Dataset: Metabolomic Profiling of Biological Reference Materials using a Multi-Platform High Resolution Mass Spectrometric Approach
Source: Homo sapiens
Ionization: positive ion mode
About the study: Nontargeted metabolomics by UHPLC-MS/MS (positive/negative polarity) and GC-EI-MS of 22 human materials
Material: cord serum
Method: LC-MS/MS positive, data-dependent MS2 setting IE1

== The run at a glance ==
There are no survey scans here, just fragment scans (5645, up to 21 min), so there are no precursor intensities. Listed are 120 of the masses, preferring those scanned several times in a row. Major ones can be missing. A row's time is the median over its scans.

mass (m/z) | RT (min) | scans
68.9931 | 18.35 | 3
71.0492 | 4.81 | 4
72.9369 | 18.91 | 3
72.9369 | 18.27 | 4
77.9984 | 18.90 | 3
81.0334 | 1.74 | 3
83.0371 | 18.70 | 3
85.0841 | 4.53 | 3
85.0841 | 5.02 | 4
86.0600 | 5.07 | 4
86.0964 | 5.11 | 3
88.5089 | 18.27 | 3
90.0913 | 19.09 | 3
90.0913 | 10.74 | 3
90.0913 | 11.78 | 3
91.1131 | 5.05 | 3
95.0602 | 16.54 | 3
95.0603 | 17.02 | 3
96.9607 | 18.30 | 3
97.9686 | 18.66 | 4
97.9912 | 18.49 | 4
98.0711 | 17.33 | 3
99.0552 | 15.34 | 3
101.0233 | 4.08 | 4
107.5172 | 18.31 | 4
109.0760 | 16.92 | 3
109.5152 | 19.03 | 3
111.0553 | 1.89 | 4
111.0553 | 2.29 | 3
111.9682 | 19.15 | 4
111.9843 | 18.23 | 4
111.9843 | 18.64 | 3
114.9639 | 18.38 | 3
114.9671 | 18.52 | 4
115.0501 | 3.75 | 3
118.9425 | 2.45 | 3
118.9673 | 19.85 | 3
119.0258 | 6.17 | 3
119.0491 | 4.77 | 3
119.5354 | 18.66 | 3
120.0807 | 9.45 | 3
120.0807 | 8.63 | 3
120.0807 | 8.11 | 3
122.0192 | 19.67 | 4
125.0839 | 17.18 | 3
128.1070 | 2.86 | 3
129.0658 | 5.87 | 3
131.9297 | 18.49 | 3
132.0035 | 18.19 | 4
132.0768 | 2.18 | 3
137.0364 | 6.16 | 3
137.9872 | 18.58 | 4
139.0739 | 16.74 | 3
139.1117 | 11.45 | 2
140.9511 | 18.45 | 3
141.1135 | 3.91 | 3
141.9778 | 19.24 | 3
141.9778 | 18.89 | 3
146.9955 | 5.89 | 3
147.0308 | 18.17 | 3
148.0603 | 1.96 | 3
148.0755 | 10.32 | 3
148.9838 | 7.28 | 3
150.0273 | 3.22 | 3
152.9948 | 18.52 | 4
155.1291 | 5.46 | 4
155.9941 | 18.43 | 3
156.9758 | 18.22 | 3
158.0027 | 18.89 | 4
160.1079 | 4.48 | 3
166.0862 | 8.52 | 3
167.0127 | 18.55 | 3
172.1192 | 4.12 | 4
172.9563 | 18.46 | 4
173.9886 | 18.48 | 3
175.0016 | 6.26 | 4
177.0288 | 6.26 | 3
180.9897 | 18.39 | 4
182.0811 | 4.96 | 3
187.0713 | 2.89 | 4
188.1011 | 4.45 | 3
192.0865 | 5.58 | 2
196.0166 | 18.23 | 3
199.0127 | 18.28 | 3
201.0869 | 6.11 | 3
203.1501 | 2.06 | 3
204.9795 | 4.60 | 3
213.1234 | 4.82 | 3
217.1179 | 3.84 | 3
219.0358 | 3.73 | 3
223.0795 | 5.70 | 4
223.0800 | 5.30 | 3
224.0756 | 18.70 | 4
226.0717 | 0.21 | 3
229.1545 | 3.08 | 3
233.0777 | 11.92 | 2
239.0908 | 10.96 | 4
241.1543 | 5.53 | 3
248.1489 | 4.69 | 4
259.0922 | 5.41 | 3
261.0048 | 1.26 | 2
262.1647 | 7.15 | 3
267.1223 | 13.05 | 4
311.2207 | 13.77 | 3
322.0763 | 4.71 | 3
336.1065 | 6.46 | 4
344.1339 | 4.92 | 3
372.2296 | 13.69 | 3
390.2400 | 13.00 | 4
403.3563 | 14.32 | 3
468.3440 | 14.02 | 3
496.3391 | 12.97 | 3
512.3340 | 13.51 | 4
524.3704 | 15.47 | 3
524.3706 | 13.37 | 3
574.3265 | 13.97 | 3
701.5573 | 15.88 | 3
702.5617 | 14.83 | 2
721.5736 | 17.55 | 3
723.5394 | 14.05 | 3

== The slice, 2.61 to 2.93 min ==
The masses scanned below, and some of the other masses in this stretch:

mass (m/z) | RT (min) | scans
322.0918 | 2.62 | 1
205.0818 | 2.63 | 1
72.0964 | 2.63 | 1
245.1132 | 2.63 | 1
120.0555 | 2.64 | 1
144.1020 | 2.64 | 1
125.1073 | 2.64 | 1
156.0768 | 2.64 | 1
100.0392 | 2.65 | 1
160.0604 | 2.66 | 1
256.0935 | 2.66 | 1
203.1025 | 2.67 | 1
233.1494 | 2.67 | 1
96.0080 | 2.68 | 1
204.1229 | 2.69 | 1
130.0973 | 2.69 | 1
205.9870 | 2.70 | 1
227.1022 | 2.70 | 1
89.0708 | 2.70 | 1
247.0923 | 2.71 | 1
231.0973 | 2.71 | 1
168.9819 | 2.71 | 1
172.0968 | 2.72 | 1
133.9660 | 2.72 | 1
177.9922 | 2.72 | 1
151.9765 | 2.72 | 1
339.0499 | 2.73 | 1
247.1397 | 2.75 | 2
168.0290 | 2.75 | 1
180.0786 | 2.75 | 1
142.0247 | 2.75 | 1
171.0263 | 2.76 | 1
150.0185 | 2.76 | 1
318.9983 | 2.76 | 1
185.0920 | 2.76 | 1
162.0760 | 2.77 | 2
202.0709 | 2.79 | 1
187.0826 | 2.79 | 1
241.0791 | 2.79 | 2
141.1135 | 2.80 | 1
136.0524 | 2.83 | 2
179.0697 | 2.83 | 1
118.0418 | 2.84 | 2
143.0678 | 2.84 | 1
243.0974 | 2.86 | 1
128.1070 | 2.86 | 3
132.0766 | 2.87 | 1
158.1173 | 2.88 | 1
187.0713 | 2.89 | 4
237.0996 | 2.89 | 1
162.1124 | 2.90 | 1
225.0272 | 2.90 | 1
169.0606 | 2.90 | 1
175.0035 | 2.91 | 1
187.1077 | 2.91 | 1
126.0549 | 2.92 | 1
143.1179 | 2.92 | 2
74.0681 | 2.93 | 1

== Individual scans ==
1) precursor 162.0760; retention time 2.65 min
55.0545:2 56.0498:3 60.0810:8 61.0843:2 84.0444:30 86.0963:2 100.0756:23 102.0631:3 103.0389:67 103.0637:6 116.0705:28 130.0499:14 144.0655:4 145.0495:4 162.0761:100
Tentatively Glutamic acid gamma methyl ester, COC(=O)CCC(N)C(=O)O (C6H11NO4, [M+H]+). (p = 0.65).
Structure candidates for C6H11NO4 [M+H]+, most likely first:
Glutamic acid gamma methyl ester, COC(=O)CCC(N)C(=O)O, p=0.65
methyl glutamate, COC(=O)C(N)CCC(=O)O, p=0.03
none of these, p=0.32
Peak assignments:
56.0498: C3H6N+
60.0810: C3H10N+
84.0444: C4H6NO+
100.0756: C5H10NO+
103.0389: C4H7O3+
116.0705: C5H10NO2+
130.0499: C5H8NO3+
144.0655: C6H10NO3+
145.0495: C6H9O4+
162.0761: precursor

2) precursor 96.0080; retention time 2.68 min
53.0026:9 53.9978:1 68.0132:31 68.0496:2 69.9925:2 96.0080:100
Likely formula C4HNO2 ([M+H]+, ion C4H2NO2+). (p = 0.83).
Structure candidates for C4HNO2 [M+H]+, most likely first:
prop-2-ynoyl isocyanate, C#CC(=O)N=C=O, p=0.38
3,4-didehydropyrrole-2,5-dione, O=C1C#CC(=O)N1, p=0.04
none of these, p=0.58
Peak assignments:
53.0026: C3HO+
68.0132: C3H2NO+
69.9925: C2NO2+
96.0080: precursor

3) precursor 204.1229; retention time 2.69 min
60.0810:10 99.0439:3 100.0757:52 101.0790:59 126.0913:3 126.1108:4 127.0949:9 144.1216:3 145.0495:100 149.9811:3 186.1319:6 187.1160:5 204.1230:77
Likely formula C9H18NO4 ([M]+, ion C9H18NO4+). (p = 0.74).
Structure candidates for C9H18NO4 [M]+, most likely first:
Succinylmonocholine, C[N+](C)(C)CCOC(=O)CCC(=O)O, p=0.39
none of these, p=0.61
Peak assignments:
60.0810: C3H10N+
100.0757: C5H10NO+
145.0495: C6H9O4+
204.1230: precursor

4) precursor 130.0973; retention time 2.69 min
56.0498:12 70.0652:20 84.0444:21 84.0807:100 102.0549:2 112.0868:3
Composition C5H12N3O+; not identified further.

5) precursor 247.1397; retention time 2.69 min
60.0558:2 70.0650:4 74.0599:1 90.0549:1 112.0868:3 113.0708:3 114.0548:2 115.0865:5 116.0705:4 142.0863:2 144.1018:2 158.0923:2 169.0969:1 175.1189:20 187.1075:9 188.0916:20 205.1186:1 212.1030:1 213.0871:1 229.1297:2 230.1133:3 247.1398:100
Level 3: related to the [M+H]+ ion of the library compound, CCC(=O)NC(CCCN=C(N)N)C(=O)O, with +O (+15.9949 Da). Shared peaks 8, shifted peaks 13. Likely C9H18N4O4, observed as [M+H]+. Most simply an extra oxygen (hydroxylated or oxidized form), position undetermined. The link is tentative.
Peak assignments:
70.0650: C4H8N+
74.0599: C3H8NO+
90.0549: C3H8NO2+
112.0868: C5H10N3+
113.0708: C5H9N2O+
115.0865: C5H11N2O+
116.0705: C5H10NO2+
142.0863: C7H12NO2+
144.1018: C7H14NO2+
158.0923: C6H12N3O2+
169.0969: C8H13N2O2+
175.1189: C6H15N4O2+
187.1075: C8H15N2O3+
188.0916: C8H14NO4+
205.1186: C8H17N2O4+
212.1030: C9H14N3O3+
229.1297: C9H17N4O3+
230.1133: C9H16N3O4+
247.1398: precursor

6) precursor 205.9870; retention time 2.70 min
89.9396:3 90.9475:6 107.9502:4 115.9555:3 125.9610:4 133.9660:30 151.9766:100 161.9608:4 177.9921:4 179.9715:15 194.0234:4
Likely inorganic or metal-containing ion. (p = 0.80)

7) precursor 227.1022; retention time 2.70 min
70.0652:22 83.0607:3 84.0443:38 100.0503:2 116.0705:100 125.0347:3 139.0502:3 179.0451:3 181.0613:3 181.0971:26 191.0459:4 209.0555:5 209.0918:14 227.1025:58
Level 2: PyroGlu-Pro | C10H14N2O4 | [M+H]+ | O=C1CCC(C(=O)N2CCCC2C(=O)O)N1.
Peak assignments:
70.0652: C4H8N+ pyrrolinium (proline/pyrrolidine immonium)
84.0443: C4H6NO+ (*C1CCC(=O)N1)
116.0705: C5H10NO2+
181.0971: C9H13N2O2+
209.0918: C10H13N2O3+
227.1025: precursor

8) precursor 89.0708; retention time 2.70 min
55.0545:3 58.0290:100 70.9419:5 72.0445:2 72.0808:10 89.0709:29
[M+H]+ of C3H8N2O, probably 1,3-Dimethylurea, CNC(=O)NC. (p = 0.77).
Structure candidates for C3H8N2O [M+H]+, most likely first:
1,3-Dimethylurea, CNC(=O)NC, p=0.77
none of these, p=0.23
Peak assignments:
58.0290: C2H4NO+
89.0709: precursor

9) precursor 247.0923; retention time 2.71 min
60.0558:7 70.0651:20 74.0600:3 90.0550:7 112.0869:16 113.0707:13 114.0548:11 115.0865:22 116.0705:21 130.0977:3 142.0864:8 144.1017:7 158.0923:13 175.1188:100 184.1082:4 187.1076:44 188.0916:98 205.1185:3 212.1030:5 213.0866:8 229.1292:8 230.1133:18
Likely formula C9H14N2O6 ([M+H]+, ion C9H15N2O6+). A better scan would help confirm this. (p = 0.91).
Structure candidates for C9H14N2O6 [M+H]+, most likely first:
succinylglutamine, NC(=O)CCC(NC(=O)CCC(=O)O)C(=O)O, p=0.39
2-[(4-amino-4-oxobutanoyl)amino]pentanedioic acid, NC(=O)CCC(=O)NC(CCC(=O)O)C(=O)O, p=0.07
none of these, p=0.54
Peak assignments:
70.0651: C4H8N+
90.0550: C3H8NO2+
113.0707: C5H9N2O+
114.0548: C5H8NO2+
115.0865: C5H11N2O+
116.0705: C5H10NO2+
142.0864: C7H12NO2+
144.1017: C7H14NO2+
188.0916: C8H14NO4+

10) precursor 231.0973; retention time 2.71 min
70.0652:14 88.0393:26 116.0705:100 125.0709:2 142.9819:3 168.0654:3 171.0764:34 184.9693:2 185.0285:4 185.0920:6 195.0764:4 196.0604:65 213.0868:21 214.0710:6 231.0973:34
[M+H]+ of C9H14N2O5; probably Aspartyl-proline, NC(CC(=O)O)C(=O)N1CCCC1C(=O)O or a near isomer. (p = 0.71).
Peak assignments:
70.0652: C4H8N+
88.0393: C3H6NO2+
116.0705: C5H10NO2+
171.0764: C7H11N2O3+
185.0920: C8H13N2O3+
195.0764: C9H11N2O3+
196.0604: C9H10NO4+
213.0868: C9H13N2O4+
214.0710: C9H12NO5+
231.0973: precursor

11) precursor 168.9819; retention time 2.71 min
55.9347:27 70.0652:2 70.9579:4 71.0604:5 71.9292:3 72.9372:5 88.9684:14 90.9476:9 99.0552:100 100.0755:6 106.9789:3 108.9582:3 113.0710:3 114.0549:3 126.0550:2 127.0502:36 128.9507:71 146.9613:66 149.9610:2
Probably not a sample metabolite as such: iron adduct ion, FeC5H7NO2+. (p = 0.97)

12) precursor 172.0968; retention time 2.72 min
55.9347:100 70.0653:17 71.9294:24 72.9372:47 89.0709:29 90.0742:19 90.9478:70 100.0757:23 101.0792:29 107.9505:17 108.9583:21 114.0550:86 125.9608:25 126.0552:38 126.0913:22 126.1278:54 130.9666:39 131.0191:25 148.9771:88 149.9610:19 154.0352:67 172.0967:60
Likely formula C8H13NO3 ([M+H]+, ion C8H14NO3+). Some main peaks are unassigned, so the spectrum may be mixed.

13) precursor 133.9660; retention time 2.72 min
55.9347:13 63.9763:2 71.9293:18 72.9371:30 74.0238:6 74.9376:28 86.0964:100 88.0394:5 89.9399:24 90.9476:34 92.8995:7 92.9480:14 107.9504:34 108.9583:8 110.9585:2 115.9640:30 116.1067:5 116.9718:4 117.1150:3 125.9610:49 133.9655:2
Likely inorganic or metal-containing ion. (p = 0.80)

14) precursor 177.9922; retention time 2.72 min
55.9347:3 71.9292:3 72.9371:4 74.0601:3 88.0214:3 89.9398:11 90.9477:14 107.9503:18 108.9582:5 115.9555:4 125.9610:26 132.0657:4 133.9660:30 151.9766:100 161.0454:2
Likely inorganic or metal-containing ion. (p = 0.80)

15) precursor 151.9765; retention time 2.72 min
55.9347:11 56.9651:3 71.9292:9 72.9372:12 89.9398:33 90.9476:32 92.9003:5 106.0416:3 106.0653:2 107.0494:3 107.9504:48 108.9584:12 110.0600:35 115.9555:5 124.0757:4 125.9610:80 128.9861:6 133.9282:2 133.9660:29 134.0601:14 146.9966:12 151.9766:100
Likely inorganic or metal-containing ion. (p = 0.80)

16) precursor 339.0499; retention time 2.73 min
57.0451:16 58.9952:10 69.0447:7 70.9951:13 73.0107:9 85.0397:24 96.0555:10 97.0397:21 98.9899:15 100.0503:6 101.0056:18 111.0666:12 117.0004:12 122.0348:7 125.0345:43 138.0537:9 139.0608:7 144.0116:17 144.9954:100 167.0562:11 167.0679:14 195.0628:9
Fragments with one fitting formula: 167.0562 C6H7N4O2+, 125.0345 C5H5N2O2+, 122.0348 C5H4N3O+, 111.0666 C4H7N4+, 100.0503 C3H6N3O+, 97.0397 C4H5N2O+, 96.0555 C4H6N3+, 85.0397 C3H5N2O+, 69.0447 C3H5N2+, 57.0451 C2H5N2+.

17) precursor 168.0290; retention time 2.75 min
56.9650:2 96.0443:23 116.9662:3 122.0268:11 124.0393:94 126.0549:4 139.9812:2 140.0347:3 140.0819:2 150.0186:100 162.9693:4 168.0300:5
Neutral formula C7H5NO4 ([M+H]+); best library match quinolinic acid, SMILES O=C(O)c1cccnc1C(=O)O.
Peak assignments:
96.0443: C5H6NO+
124.0393: C6H6NO2+
140.0347: C6H6NO3+
150.0186: C7H4NO3+
168.0300: precursor

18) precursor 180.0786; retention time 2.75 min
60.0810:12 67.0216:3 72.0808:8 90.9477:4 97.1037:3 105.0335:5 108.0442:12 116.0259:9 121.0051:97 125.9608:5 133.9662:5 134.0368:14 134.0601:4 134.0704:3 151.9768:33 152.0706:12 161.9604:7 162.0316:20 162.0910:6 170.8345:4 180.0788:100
Tentative composition C8H15KNO+. This ion alone may not settle the call. (p = 0.58).
Peak assignments:
60.0810: C3H10N+
72.0808: C4H10N+
121.0051: C5H6KO+
134.0368: C6H9KN+
180.0788: precursor

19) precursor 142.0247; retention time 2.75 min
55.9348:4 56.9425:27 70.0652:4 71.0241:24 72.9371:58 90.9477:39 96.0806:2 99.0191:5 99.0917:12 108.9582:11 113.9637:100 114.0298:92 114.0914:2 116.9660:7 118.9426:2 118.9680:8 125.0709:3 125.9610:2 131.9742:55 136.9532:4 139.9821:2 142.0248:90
Likely inorganic or metal-containing ion. (p = 0.80)

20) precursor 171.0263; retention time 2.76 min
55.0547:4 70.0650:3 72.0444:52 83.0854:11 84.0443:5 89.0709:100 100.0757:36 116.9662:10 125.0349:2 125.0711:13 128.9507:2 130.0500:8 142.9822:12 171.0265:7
Tentative composition C5H8NaO5+. This ion alone may not settle the call.

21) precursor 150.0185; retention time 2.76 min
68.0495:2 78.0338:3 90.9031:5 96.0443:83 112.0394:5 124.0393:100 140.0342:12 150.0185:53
Appears at about the same time as scan 17, and the two masses fit one molecule, C7H5NO4, as [M+H]+ there and [M+H-H2O]+ here. That would make the ion C7H4NO3+.

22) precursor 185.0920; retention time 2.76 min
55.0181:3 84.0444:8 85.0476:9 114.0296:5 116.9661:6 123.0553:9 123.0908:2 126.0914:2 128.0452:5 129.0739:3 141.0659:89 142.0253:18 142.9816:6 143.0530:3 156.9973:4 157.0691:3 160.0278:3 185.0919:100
Likely formula C8H12N2O3 ([M+H]+, ion C8H13N2O3+). (p = 0.88).
Structure candidates for C8H12N2O3 [M+H]+, most likely first:
Cc1cc(C(=O)OCCO)nn1C (in silico), p=0.20
none of these, p=0.80
Peak assignments:
84.0444: C4H6NO+
123.0553: C6H7N2O+
141.0659: C6H9N2O2+
185.0919: precursor

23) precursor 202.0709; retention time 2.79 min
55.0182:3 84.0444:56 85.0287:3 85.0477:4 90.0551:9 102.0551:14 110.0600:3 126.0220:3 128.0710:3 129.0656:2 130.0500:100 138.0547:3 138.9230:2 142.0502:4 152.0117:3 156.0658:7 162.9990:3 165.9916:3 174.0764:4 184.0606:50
Composition C8H12NO5+; not identified further. (p = 0.99).
Structure candidates, most likely first:
N-lactoylglutamic acid, CC(O)C(=O)NC(CCC(=O)O)C(=O)O as [M+H-H2O]+, p=0.24
2-(prop-2-enoylamino)pentanedioic acid, C=CC(=O)NC(CCC(=O)O)C(=O)O as [M+H]+, p=0.08
none of these, p=0.68
Peak assignments:
84.0444: C4H6NO+
90.0551: C3H8NO2+
102.0551: C4H8NO2+
130.0500: C5H8NO3+
156.0658: C7H10NO3+
174.0764: C7H12NO4+
184.0606: C8H10NO4+

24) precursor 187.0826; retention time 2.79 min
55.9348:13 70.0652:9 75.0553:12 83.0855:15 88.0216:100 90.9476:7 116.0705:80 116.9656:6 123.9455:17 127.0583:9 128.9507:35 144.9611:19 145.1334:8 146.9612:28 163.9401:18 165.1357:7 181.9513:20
Composition C6H11N4O3+; not identified further. A better scan would help confirm this.

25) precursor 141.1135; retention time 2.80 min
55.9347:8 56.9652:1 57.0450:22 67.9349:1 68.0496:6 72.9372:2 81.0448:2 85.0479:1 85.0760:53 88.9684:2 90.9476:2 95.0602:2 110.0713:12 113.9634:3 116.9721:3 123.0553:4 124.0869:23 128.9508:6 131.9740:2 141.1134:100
Likely formula C6H12N4 ([M+H]+, ion C6H13N4+). (p = 0.89).
Peak assignments:
57.0450: C2H5N2+
68.0496: C4H6N+
85.0760: C4H9N2+
110.0713: C5H8N3+
124.0869: C6H10N3+
141.1134: precursor

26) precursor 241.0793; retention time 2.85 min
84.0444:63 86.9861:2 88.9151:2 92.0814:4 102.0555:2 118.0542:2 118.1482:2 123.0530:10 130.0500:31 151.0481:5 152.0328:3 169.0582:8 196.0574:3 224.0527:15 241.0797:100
Tentatively N-lactoylglutamine, CC(O)C(=O)NC(CCC(N)=O)C(=O)O (C8H14N2O5, [M+Na]+). (p = 0.52).
Structure candidates for C8H14N2O5 [M+Na]+, most likely first:
N-lactoylglutamine, CC(O)C(=O)NC(CCC(N)=O)C(=O)O, p=0.52
none of these, p=0.48
Peak assignments:
84.0444: C4H6NO+
123.0530: C4H8N2NaO+
130.0500: C5H8NO3+
151.0481: C5H8N2NaO2+
152.0328: C5H7NNaO3+
169.0582: C5H10N2NaO3+
196.0574: C7H11NNaO4+
224.0527: C8H11NNaO5+
241.0797: precursor

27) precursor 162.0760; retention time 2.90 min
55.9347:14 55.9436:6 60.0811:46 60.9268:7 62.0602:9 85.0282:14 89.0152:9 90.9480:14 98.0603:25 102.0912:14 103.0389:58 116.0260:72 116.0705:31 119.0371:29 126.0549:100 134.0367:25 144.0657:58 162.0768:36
Likely formula C6H11NO4 ([M+H]+, ion C6H12NO4+). (p = 0.94).
Peak assignments:
60.0811: C3H10N+
62.0602: C2H8NO+
85.0282: C4H5O2+
98.0603: C5H8NO+
103.0389: C4H7O3+
116.0705: C5H10NO2+
126.0549: C6H8NO2+
144.0657: C6H10NO3+
162.0768: precursor

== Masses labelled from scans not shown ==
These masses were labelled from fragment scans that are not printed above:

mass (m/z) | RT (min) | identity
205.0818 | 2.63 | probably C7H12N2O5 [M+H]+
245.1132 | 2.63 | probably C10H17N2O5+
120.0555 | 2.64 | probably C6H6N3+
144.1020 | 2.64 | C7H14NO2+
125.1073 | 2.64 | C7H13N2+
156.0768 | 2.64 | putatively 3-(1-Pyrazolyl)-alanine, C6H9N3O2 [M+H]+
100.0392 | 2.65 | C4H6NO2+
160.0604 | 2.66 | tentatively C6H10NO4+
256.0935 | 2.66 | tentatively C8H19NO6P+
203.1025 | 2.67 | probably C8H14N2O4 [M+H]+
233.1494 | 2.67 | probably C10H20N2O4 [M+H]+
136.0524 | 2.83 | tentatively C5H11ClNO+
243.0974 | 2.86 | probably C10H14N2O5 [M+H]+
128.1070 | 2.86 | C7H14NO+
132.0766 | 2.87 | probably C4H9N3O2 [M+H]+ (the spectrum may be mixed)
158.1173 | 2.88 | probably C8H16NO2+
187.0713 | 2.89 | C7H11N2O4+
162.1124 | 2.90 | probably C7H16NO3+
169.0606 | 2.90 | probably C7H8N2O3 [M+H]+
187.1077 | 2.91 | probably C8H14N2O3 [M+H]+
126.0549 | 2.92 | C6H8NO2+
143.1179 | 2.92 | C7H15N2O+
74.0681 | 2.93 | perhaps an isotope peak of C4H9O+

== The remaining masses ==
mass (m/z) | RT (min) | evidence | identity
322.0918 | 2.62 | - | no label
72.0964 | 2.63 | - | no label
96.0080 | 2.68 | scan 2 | probably C4HNO2 [M+H]+
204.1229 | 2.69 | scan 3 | probably C9H18NO4 [M]+
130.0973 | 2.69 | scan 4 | probably C5H12N3O+
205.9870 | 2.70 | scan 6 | probably an inorganic or metal-containing ion
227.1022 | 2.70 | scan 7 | putatively PyroGlu-Pro, C10H14N2O4 [M+H]+
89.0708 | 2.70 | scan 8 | likely 1,3-Dimethylurea, C3H8N2O [M+H]+
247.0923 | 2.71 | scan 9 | probably C9H14N2O6 [M+H]+
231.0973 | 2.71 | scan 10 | likely Aspartyl-proline or an isomer, C9H14N2O5 [M+H]+
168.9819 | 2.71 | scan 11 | probably an iron adduct ion
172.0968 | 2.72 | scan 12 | probably C8H13NO3 [M+H]+ (the spectrum may be mixed)
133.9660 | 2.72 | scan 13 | probably an inorganic or metal-containing ion
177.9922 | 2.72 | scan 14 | probably an inorganic or metal-containing ion
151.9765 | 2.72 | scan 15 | probably an inorganic or metal-containing ion
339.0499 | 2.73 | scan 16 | no label
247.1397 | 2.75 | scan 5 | probably C9H18N4O4 [M+H]+
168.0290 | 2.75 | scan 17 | putatively quinolinic acid, C7H5NO4 [M+H]+
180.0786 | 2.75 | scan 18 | tentatively C8H15KNO+
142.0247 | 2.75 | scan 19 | probably an inorganic or metal-containing ion
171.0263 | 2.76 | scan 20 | tentatively C5H8NaO5+
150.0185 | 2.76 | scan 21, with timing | probably [M+H-H2O]+ of the molecule that gives 168.0290 (putatively quinolinic acid)
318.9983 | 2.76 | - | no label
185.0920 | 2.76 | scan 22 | probably C8H12N2O3 [M+H]+
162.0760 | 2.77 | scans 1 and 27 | tentatively Glutamic acid gamma methyl ester, C6H11NO4 [M+H]+
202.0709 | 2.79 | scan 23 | C8H12NO5+
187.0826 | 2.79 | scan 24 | probably C6H11N4O3+
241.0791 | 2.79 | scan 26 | tentatively N-lactoylglutamine, C8H14N2O5 [M+Na]+
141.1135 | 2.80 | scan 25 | probably C6H12N4 [M+H]+
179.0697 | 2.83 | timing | probably [M+K]+ of the molecule that gives 141.1135 (C6H12N4)
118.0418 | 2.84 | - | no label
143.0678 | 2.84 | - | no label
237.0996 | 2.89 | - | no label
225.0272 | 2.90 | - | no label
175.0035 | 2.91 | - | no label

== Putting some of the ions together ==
- At 2.75 min, 2 masses probably come from one molecule, putatively quinolinic acid (C7H5NO4): 168.0290 [M+H]+ and 150.0185 [M+H-H2O]+.
- At 2.80 min, 2 masses probably come from one molecule, C6H12N4: 141.1135 [M+H]+ and 179.0697 [M+K]+.